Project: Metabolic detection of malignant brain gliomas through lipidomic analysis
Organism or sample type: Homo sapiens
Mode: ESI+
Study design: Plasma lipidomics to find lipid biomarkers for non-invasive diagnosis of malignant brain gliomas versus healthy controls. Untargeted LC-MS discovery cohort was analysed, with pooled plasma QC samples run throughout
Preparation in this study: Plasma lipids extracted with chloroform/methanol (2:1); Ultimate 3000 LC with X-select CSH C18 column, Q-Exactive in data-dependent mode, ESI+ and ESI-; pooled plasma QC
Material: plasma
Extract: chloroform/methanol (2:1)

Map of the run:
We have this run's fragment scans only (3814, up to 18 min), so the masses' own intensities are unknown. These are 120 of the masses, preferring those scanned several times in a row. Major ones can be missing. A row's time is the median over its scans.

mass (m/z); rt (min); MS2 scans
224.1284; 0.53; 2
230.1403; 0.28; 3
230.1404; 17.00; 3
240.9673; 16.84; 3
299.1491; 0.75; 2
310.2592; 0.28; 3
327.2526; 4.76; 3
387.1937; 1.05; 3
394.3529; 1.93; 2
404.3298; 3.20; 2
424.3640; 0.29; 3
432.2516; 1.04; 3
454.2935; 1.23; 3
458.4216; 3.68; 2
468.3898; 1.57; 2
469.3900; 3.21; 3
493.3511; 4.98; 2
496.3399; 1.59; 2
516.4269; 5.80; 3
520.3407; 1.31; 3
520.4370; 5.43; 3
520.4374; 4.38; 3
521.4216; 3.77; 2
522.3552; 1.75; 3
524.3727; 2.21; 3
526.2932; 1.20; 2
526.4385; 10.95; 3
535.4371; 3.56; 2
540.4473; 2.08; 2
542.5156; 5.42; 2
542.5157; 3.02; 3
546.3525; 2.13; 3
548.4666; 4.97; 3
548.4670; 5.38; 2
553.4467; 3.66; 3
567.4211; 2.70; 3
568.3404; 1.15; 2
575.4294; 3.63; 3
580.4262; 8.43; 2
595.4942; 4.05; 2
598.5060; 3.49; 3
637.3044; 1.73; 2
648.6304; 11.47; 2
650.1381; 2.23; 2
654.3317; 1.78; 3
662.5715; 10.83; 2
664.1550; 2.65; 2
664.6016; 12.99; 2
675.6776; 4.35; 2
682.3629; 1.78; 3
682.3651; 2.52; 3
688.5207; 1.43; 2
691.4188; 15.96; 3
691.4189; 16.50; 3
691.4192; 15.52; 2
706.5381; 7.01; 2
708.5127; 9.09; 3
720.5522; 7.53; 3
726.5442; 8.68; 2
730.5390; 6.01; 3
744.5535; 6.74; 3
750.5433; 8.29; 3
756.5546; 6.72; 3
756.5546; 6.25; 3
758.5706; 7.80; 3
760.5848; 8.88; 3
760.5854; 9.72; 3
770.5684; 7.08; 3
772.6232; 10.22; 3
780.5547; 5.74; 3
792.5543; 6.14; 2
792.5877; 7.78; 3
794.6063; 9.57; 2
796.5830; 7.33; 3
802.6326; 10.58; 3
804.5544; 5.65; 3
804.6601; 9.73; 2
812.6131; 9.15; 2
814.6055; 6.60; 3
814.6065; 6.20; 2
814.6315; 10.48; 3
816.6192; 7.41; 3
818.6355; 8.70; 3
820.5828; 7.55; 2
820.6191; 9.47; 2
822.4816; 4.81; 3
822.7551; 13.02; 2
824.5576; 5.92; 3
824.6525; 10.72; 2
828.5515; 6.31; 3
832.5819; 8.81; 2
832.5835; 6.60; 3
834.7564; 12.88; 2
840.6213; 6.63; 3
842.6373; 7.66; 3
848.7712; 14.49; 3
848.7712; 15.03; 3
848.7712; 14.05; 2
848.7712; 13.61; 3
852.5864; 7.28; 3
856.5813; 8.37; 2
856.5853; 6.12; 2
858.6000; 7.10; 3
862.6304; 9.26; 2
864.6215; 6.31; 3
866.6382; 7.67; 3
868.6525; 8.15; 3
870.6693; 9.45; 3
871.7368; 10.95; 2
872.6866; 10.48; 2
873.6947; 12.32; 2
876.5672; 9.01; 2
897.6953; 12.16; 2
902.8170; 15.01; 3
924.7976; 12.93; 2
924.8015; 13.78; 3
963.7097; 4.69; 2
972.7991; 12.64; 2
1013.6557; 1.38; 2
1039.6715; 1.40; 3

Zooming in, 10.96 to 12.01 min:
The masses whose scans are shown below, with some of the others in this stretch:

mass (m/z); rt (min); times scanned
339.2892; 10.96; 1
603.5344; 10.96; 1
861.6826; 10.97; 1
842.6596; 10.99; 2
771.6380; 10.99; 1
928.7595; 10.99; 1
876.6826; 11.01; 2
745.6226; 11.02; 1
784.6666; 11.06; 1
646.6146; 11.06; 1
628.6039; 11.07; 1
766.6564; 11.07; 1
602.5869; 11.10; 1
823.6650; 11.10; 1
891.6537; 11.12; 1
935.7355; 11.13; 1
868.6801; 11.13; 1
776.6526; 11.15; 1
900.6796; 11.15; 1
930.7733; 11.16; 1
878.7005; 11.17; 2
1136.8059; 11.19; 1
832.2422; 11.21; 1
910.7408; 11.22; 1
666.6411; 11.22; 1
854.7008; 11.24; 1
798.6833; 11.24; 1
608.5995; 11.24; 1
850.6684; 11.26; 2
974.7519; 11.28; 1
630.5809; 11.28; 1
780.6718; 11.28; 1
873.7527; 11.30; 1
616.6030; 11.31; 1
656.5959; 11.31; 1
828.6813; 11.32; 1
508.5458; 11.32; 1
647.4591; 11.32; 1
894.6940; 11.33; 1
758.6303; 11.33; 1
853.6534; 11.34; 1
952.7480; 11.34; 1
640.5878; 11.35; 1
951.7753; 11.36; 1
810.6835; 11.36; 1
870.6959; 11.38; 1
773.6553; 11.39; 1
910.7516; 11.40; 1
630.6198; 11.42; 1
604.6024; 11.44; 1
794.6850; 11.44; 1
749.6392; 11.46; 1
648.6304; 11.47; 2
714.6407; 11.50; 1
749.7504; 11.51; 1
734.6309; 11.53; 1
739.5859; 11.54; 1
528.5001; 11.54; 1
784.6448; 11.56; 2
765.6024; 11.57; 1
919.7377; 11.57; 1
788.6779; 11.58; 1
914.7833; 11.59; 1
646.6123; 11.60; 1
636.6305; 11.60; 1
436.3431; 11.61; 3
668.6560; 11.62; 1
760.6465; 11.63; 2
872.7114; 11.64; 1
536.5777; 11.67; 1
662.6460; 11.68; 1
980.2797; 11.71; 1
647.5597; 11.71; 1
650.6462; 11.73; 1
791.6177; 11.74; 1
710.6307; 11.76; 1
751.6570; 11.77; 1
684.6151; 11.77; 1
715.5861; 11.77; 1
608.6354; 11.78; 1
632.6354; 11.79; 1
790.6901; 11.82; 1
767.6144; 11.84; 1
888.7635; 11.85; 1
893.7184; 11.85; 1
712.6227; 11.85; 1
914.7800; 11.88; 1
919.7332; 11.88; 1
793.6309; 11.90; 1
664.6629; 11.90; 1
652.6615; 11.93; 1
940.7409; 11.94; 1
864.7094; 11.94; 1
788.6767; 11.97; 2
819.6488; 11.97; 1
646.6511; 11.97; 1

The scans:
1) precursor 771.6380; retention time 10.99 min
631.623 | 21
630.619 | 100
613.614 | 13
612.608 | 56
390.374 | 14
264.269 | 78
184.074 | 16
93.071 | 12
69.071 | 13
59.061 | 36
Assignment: Assigned product ions: 630.619 C42H80NO2+, 612.608 C42H78NO+, 264.269 C18H34N+, 59.061 C2H7N2+. Composition C44H88N2O6P+; not identified further. Confidence 0.98. Class: Organic phosphoric acids and derivatives.

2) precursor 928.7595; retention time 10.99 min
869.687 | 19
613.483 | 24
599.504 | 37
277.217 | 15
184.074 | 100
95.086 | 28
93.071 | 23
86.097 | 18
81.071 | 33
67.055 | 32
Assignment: Neutral losses: C3H9N to 869.687. Low-mass fragments fit 95.086 C7H11+, 93.071 C7H9+, 86.097 C5H12N+, 81.071 C6H9+, 67.055 C5H7+.

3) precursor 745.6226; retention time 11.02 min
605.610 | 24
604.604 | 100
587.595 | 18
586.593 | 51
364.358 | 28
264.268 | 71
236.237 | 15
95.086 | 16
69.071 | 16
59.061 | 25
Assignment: Assigned ions: 604.604 C40H78NO2+, 264.268 C18H34N+. Composition C42H86N2O6P+; not identified further. Confidence 0.98. Class: Organic phosphoric acids and derivatives.

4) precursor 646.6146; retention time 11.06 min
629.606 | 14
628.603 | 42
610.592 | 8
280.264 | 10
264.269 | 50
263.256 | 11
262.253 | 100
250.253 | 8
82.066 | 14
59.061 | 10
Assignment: Fragments: 628.603 C42H78NO2+, 264.269 C18H34N+, 262.253 C18H32N+, 82.066 C5H8N+. [M+H]+ of Cer 42:3;O2, C42H79NO3 (rule-based lipid annotation). Only the total of carbons and double bonds is known.

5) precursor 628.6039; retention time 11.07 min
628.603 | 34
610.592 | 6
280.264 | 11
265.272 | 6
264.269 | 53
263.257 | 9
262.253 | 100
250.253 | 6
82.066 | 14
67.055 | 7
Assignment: Comes out with scan 4, and together they fit one molecule, C42H79NO3, as [M+H]+ there and [M+H-H2O]+ here. That would make the ion C42H78NO2+.

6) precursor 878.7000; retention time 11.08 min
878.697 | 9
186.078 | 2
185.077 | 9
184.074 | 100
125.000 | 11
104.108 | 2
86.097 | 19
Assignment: Assigned product ions: 184.074 C5H15NO4P+, 86.097 C5H12N+. Lipid: PC O-44:5 (C52H96NO7P, [M+H]+). Sum composition; the individual chains are not resolved.

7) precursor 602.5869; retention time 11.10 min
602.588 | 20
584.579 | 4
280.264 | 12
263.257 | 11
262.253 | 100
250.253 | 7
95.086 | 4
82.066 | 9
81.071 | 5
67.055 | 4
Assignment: Peaks explained: 280.264 C18H34NO+, 262.253 C18H32N+, 250.253 C17H32N+, 82.066 C5H8N+. Composition C40H76NO2+; not identified further. Confidence 1.00.

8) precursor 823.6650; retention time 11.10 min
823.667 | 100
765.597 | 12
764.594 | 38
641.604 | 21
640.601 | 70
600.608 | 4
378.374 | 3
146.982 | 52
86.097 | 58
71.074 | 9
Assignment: Peaks explained: 764.594 C43H84NNaO6P+, 146.982 C2H5NaO4P+, 86.097 C5H12N+. Lipid SM 41:1;O2 (C46H93N2O6P, [M+Na]+); chains and positions are not fixed. Confidence 0.98.

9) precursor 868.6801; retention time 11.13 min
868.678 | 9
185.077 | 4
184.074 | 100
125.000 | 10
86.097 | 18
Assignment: Fragment formulas: 184.074 C5H15NO4P+, 86.097 C5H12N+. Level 3: PC 42:3 | C50H94NO8P | [M+H]+. Sum composition; the individual chains are not resolved.

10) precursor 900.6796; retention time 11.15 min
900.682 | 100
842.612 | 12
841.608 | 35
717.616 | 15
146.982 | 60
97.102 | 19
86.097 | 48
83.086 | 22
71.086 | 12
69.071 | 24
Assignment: Appears at about the same time as scan 6, and the two masses fit one molecule, C52H96NO7P, as [M+H]+ there and [M+Na]+ here. Going by this scan only: Neutral losses: C3H9N to 841.608. Best ion formula, uncertain: C54H95NO7P+. This scan alone may not settle the call. Confidence 0.89.

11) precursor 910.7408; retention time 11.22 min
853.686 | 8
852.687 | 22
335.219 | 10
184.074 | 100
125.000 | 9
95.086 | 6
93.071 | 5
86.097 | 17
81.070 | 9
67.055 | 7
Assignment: Low-mass fragments fit 95.086 C7H11+, 86.097 C5H12N+, 81.070 C6H9+, 67.055 C5H7+.

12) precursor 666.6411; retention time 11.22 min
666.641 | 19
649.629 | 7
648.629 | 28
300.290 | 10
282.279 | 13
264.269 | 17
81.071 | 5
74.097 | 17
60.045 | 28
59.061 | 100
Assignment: Composition C42H84NO4+; not identified further. Confidence 0.92.

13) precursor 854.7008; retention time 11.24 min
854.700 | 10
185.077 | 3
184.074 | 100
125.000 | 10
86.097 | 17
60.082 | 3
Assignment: Assigned ions: 184.074 C5H15NO4P+, 125.000 C2H6O4P+, 86.097 C5H12N+. Lipid: PC O-42:3 (C50H96NO7P, [M+H]+).

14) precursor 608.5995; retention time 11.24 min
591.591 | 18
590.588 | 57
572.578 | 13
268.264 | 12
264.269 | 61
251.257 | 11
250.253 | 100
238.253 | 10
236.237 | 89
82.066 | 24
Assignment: Fragment formulas: 590.588 C39H76NO2+, 264.269 C18H34N+, 250.253 C17H32N+, 236.237 C16H30N+. ceramide; Cer 39:1;O2; C39H77NO3; [M+H]+.

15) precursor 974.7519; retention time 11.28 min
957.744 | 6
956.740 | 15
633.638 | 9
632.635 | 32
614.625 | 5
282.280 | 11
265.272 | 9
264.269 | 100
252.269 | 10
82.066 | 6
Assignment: Assigned ions: 632.635 C42H82NO2+, 264.269 C18H34N+. Ion C54H104NO13+, likely [M+H]+ of C54H103NO13; structure open. Confidence 0.99.

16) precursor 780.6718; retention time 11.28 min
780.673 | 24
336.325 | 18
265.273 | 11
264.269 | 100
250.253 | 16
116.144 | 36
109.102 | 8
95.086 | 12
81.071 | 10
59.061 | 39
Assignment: Fragments: 264.269 C18H34N+, 250.253 C17H32N+, 116.144 C7H18N+, 109.102 C8H13+, 95.086 C7H11+, 81.071 C6H9+. Likely the lipid HexCer 41:1;O2 (C47H91NO8, [M+H-H2O]+). Confidence 0.81.

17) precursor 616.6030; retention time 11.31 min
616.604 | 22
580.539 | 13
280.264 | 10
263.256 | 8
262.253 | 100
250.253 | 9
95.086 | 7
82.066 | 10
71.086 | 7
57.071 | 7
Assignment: Composition C41H78NO2+; not identified further. Confidence 0.99.

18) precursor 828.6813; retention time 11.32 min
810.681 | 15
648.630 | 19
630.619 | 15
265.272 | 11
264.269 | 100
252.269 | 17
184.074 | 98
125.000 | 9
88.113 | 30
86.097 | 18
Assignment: Fragment formulas: 264.269 C18H34N+, 184.074 C5H15NO4P+. [M+H]+ of PC O-40:2, C48H94NO7P (rule-based lipid annotation).

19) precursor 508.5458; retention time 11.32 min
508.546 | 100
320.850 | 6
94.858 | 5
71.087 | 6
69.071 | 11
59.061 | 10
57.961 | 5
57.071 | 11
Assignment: Assigned ions: 69.071 C5H9+, 57.071 C4H9+. Composition C34H70NO+; not identified further. Confidence 0.91.

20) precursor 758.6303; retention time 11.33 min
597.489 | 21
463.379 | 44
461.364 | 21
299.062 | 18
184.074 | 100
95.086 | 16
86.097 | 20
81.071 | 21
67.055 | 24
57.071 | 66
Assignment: Assigned product ions: 463.379 C29H51O4+, 57.071 C4H9+. The ion is best explained as C47H84NO6+.

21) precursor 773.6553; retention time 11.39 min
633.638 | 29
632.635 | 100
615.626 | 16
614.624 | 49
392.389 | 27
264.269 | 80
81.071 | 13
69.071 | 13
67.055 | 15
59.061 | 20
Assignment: Assigned product ions: 632.635 C42H82NO2+, 264.269 C18H34N+. Ion C44H90N2O6P+, likely [M+H]+ of C44H89N2O6P; structure open. Confidence 0.97.

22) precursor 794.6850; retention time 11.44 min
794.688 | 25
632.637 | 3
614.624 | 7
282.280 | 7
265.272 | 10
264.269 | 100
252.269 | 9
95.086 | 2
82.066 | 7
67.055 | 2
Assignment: Assigned product ions: 264.269 C18H34N+, 252.269 C17H34N+. Ion C48H92NO7+, likely [M+H-H2O]+ of C48H93NO8; structure open. Confidence 0.97.

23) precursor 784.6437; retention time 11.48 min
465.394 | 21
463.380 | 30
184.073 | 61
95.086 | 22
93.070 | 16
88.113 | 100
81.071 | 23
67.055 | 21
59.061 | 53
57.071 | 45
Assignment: Assigned ions: 88.113 C5H14N+, 57.071 C4H9+. Formula only (level 4): ion C49H86NO6+; adduct uncertain.

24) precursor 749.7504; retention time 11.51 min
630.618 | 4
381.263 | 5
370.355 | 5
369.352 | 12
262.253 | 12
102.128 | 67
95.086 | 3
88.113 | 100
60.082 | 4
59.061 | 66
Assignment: Low-mass fragments fit 102.128 C6H16N+, 88.113 C5H14N+, 59.061 C2H7N2+. Formula candidates: C48H97N2O3+, score 0.32.

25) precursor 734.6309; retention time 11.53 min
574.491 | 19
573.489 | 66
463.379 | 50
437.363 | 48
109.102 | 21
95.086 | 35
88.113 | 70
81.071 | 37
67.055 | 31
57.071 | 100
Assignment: Peaks explained: 573.489 C37H65O4+, 463.379 C29H51O4+, 437.363 C27H49O4+, 95.086 C7H11+, 81.071 C6H9+, 57.071 C4H9+. Composition C45H84NO6+; not identified further. Confidence 0.99. Class: Glycerolipids.

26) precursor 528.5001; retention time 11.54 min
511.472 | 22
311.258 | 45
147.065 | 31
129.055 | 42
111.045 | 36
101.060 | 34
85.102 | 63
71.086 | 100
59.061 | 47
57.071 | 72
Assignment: Assigned ions: 71.086 C5H11+, 57.071 C4H9+. Ion C32H66NO4+, likely [M+NH4]+ of C32H62O4; structure open. Confidence 0.89.
Ranked candidates for C32H62O4 [M+NH4]+: bis(11-methyldodecyl) hexanedioate, CC(C)CCCCCCCCCCOC(=O)CCCCC(=O)OCCCCCCCCCCC(C)C: 0.16; ditridecyl hexanedioate, CCCCCCCCCCCCCOC(=O)CCCCC(=O)OCCCCCCCCCCCCC: 0.12; other: 0.72

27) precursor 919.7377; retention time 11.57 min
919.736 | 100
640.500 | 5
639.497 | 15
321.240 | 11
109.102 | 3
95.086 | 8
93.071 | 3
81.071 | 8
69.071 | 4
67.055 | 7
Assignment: Peaks explained: 639.497 C39H68NaO5+, 321.240 C18H34NaO3+, 95.086 C7H11+, 81.071 C6H9+, 69.071 C5H9+, 67.055 C5H7+. Best ion formula, uncertain: C57H100NaO7+.

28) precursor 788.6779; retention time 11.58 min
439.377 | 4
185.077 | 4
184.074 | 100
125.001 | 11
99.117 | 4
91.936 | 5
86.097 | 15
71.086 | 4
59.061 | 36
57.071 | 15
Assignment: Low-mass fragments fit 86.097 C5H12N+, 59.061 C2H7N2+, 57.071 C4H9+.

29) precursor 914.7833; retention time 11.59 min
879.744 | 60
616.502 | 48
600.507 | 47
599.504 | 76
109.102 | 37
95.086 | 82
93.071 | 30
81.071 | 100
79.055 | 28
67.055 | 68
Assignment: Assigned product ions: 599.504 C39H67O4+, 95.086 C7H11+, 81.071 C6H9+, 67.055 C5H7+. Best ion formula, uncertain: C57H104NO7+. Confidence 0.88.

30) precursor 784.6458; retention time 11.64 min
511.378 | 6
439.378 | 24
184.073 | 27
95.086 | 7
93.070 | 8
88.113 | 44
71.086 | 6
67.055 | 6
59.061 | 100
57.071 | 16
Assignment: Composition C49H86NO6+; not identified further. This scan alone may not settle the call. Confidence 0.95.

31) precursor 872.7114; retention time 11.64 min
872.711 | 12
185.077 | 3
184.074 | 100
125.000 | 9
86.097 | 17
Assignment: Assigned product ions: 184.074 C5H15NO4P+, 86.097 C5H12N+. PC 42:1, C50H98NO8P, [M+H]+; phosphatidylcholine by its class-specific fragments.

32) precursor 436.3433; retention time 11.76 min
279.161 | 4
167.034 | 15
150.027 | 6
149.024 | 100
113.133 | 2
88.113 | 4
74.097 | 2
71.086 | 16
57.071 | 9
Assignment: Ion C26H46NO4+, likely [M+NH4]+ of C26H42O4; structure open. Confidence 0.92.
Ranked candidates for C26H42O4 [M+NH4]+: Dinonyl phthalate, CCCCCCCCCOC(=O)c1ccccc1C(=O)OCCCCCCCCC: 0.11; Octyl decyl phthalate, CCCCCCCCCCOC(=O)c1ccccc1C(=O)OCCCCCCCC: 0.05; 1-O-heptyl 2-O-undecyl benzene-1,2-dicarboxylate, CCCCCCCCCCCOC(=O)c1ccccc1C(=O)OCCCCCCC: 0.04; bis(2-ethylheptyl) benzene-1,2-dicarboxylate, CCCCCC(CC)COC(=O)c1ccccc1C(=O)OCC(CC)CCCCC: 0.03; other: 0.77

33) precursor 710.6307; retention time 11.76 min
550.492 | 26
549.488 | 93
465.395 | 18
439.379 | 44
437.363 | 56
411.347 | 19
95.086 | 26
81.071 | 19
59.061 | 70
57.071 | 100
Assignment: Assigned product ions: 549.488 C35H65O4+, 439.379 C27H51O4+, 437.363 C27H49O4+, 95.086 C7H11+, 81.071 C6H9+, 57.071 C4H9+. Level 3: TG 40:1 | C43H80O6 | [M+NH4]+.

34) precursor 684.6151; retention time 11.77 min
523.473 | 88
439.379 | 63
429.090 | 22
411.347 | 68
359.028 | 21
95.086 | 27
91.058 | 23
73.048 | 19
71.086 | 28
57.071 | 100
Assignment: Peaks explained: 523.473 C33H63O4+, 439.379 C27H51O4+, 411.347 C25H47O4+, 57.071 C4H9+. [M+NH4]+ of TG 38:0, C41H78O6 (rule-based lipid annotation).

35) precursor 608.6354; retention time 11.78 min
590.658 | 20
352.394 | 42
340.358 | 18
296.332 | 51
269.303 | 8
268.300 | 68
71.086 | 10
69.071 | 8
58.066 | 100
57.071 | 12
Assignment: Fragment formulas: 268.300 C18H38N+, 58.066 C3H8N+. Composition C40H82NO2+; not identified further. Confidence 0.99.

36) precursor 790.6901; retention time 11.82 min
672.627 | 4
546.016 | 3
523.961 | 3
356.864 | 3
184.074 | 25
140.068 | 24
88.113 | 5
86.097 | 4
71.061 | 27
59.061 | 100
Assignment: Low-mass fragments fit 88.113 C5H14N+, 71.061 C3H7N2+, 59.061 C2H7N2+.

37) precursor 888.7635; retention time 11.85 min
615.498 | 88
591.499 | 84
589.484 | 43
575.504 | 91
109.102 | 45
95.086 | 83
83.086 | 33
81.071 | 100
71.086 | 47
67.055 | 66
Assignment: Assigned product ions: 575.504 C37H67O4+, 81.071 C6H9+. Best ion formula, uncertain: C55H102NO7+.

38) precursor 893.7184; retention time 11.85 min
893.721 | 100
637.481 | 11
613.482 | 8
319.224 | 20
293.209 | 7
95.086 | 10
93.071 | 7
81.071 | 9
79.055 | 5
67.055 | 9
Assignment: Assigned ions: 637.481 C39H66NaO5+, 319.224 C18H32NaO3+, 95.086 C7H11+, 93.071 C7H9+, 81.071 C6H9+, 67.055 C5H7+. Best ion formula, uncertain: C55H98NaO7+.

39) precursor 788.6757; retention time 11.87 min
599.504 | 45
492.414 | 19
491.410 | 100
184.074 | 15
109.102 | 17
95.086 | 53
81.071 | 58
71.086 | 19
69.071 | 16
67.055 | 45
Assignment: Fragments: 491.410 C31H55O4+, 81.071 C6H9+. Level 3: TG 46:4 | C49H86O6 | [M+NH4]+.

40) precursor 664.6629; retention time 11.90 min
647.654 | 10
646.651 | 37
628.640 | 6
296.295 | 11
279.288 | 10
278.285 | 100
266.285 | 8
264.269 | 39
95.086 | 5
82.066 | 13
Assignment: Peaks explained: 278.285 C19H36N+, 264.269 C18H34N+. Level 3: Cer 43:1;O2 | C43H85NO3 | [M+H]+.

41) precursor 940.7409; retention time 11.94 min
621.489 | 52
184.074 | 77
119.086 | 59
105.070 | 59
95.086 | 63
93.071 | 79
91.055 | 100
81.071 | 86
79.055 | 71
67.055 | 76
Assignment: Fragments: 93.071 C7H9+, 91.055 C7H7+, 81.071 C6H9+. Formula only (level 4): ion C61H98NO6+; adduct uncertain.

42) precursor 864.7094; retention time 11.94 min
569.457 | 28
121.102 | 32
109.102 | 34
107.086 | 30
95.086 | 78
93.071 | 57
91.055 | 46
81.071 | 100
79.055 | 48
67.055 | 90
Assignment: Assigned ions: 81.071 C6H9+, 67.055 C5H7+. [M+NH4]+ of TG 52:8, C55H90O6 (rule-based lipid annotation).

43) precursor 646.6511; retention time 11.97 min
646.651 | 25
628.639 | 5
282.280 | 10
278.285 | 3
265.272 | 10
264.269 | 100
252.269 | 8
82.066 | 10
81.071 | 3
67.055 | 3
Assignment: Appears at about the same time as scan 40, and the two masses fit one molecule, C43H85NO3, as [M+H]+ there and [M+H-H2O]+ here. Fragments: 282.280 C18H36NO+, 264.269 C18H34N+, 82.066 C5H8N+. Level 3: Cer 18:1;O2/25:0 | C43H85NO3 | [M+H-H2O]+.

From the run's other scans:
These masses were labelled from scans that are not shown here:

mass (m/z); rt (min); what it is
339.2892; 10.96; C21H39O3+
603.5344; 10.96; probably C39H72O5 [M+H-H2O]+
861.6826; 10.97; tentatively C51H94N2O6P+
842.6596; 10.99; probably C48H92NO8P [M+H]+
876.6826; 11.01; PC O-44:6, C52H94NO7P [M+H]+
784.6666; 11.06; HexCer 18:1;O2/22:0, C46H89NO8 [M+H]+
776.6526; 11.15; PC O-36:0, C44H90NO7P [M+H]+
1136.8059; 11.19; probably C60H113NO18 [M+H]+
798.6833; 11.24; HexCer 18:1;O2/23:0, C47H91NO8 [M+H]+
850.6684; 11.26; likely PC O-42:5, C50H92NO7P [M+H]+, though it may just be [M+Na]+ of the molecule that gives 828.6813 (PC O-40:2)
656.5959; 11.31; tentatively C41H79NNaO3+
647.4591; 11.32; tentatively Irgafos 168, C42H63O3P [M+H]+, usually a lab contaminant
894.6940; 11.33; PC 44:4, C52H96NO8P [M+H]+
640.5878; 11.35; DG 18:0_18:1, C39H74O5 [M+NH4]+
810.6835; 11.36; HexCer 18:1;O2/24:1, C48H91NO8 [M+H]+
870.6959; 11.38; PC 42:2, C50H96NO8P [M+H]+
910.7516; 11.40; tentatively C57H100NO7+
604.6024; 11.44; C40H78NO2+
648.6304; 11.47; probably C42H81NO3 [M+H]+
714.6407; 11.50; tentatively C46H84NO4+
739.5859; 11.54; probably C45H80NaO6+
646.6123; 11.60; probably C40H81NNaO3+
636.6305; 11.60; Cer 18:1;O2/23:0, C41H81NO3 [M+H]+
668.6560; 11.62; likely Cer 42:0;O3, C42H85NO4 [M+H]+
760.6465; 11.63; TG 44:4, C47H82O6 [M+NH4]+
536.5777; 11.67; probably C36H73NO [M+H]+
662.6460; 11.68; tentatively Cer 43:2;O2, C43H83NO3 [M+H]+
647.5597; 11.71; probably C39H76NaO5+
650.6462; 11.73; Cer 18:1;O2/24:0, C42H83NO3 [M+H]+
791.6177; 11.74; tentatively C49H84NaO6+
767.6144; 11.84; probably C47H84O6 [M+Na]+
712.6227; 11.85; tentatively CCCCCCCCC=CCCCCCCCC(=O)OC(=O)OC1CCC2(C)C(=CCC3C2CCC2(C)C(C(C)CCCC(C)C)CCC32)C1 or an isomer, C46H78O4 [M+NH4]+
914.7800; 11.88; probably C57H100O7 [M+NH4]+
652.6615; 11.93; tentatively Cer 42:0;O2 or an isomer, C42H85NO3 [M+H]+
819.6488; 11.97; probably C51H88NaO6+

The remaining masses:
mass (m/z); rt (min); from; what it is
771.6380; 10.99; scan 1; C44H88N2O6P+
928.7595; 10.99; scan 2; no label
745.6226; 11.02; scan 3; C42H86N2O6P+
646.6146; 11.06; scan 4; Cer 42:3;O2, C42H79NO3 [M+H]+
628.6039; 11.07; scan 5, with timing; probably [M+H-H2O]+ of the molecule that gives 646.6146 (Cer 42:3;O2)
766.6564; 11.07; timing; probably [M+H-H2O]+ of the molecule that gives 784.6666 (HexCer 18:1;O2/22:0)
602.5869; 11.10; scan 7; C40H76NO2+
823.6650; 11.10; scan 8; SM 41:1;O2, C46H93N2O6P [M+Na]+
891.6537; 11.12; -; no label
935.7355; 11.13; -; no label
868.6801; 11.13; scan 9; PC 42:3, C50H94NO8P [M+H]+
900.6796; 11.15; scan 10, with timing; tentatively C54H95NO7P+, though it may just be [M+Na]+ of the molecule that gives 878.7005 (PC O-44:5)
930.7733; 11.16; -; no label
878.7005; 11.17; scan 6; PC O-44:5, C52H96NO7P [M+H]+
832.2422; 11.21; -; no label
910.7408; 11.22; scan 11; no label
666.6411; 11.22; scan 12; C42H84NO4+
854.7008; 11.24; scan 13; PC O-42:3, C50H96NO7P [M+H]+
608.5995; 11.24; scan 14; Cer 39:1;O2, C39H77NO3 [M+H]+
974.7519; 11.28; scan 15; probably C54H103NO13 [M+H]+
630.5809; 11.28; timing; probably [M+Na]+ of the molecule that gives 608.5995 (Cer 39:1;O2)
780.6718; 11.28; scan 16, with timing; probably [M+H-H2O]+ of the molecule that gives 798.6833 (HexCer 18:1;O2/23:0)
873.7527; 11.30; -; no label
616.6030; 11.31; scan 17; C41H78NO2+
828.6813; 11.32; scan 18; PC O-40:2, C48H94NO7P [M+H]+
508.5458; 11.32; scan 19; C34H70NO+
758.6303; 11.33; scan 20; C47H84NO6+
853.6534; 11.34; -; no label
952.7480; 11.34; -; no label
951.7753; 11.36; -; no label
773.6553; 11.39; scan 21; probably C44H89N2O6P [M+H]+
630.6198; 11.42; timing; probably [M+H-H2O]+ of the molecule that gives 648.6304 (C42H81NO3)
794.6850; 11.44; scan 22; probably C48H93NO8 [M+H-H2O]+
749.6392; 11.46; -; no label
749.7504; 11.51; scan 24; no label
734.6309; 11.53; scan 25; C45H84NO6+
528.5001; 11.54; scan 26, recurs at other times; probably C32H62O4 [M+NH4]+ (perhaps background, or a peak's tail)
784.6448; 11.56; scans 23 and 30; C49H86NO6+
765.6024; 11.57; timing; probably [M+Na]+ of the molecule that gives 760.6465 (TG 44:4)
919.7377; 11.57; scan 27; tentatively C57H100NaO7+
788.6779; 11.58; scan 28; no label
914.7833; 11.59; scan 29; tentatively C57H104NO7+
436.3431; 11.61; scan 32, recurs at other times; probably C26H42O4 [M+NH4]+ (perhaps background, or a peak's tail)
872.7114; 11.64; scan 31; PC 42:1, C50H98NO8P [M+H]+
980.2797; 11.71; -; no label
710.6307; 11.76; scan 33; TG 40:1, C43H80O6 [M+NH4]+
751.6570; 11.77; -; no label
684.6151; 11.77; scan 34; TG 38:0, C41H78O6 [M+NH4]+
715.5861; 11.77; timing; probably [M+Na]+ of the molecule that gives 710.6307 (TG 40:1)
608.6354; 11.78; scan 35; C40H82NO2+
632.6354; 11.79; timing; probably [M+H-H2O]+ of the molecule that gives 650.6462 (Cer 18:1;O2/24:0)
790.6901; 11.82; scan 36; no label
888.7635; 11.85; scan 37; tentatively C55H102NO7+
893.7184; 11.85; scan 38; tentatively C55H98NaO7+
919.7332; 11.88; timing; probably [M+Na]+ of the molecule that gives 914.7800 (C57H100O7)
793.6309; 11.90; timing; probably [M+Na]+ of the molecule that gives 788.6767 (TG 46:4)
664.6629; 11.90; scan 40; Cer 43:1;O2, C43H85NO3 [M+H]+
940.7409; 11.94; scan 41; C61H98NO6+
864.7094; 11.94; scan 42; TG 52:8, C55H90O6 [M+NH4]+
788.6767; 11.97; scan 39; TG 46:4, C49H86O6 [M+NH4]+
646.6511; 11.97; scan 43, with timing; probably [M+H-H2O]+ of the molecule that gives 664.6629 (Cer 43:1;O2)

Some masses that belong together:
- At 11.06 min, 2 masses probably come from one molecule, HexCer 18:1;O2/22:0 (C46H89NO8): 784.6666 [M+H]+ and 766.6564 [M+H-H2O]+.
- At 11.06 min, 2 masses probably come from one molecule, Cer 42:3;O2 (C42H79NO3): 646.6146 [M+H]+ and 628.6039 [M+H-H2O]+.
- At 11.24 min, 2 masses probably come from one molecule, HexCer 18:1;O2/23:0 (C47H91NO8): 798.6833 [M+H]+ and 780.6718 [M+H-H2O]+.
- At 11.24 min, 2 masses probably come from one molecule, Cer 39:1;O2 (C39H77NO3): 608.5995 [M+H]+ and 630.5809 [M+Na]+.
- At 11.47 min, 2 masses probably come from one molecule, C42H81NO3: 648.6304 [M+H]+ and 630.6198 [M+H-H2O]+.
- At 11.63 min, 2 masses probably come from one molecule, TG 44:4 (C47H82O6): 760.6465 [M+NH4]+ and 765.6024 [M+Na]+.
- At 11.73 min, 2 masses probably come from one molecule, Cer 18:1;O2/24:0 (C42H83NO3): 650.6462 [M+H]+ and 632.6354 [M+H-H2O]+.
- At 11.76 min, 2 masses probably come from one molecule, TG 40:1 (C43H80O6): 710.6307 [M+NH4]+ and 715.5861 [M+Na]+.
- At 11.88 min, 2 masses probably come from one molecule, C57H100O7: 914.7800 [M+NH4]+ and 919.7332 [M+Na]+.
- At 11.90 min, 2 masses probably come from one molecule, Cer 43:1;O2 (C43H85NO3): 664.6629 [M+H]+ and 646.6511 [M+H-H2O]+.
- At 11.97 min, 2 masses probably come from one molecule, TG 46:4 (C49H86O6): 788.6767 [M+NH4]+ and 793.6309 [M+Na]+.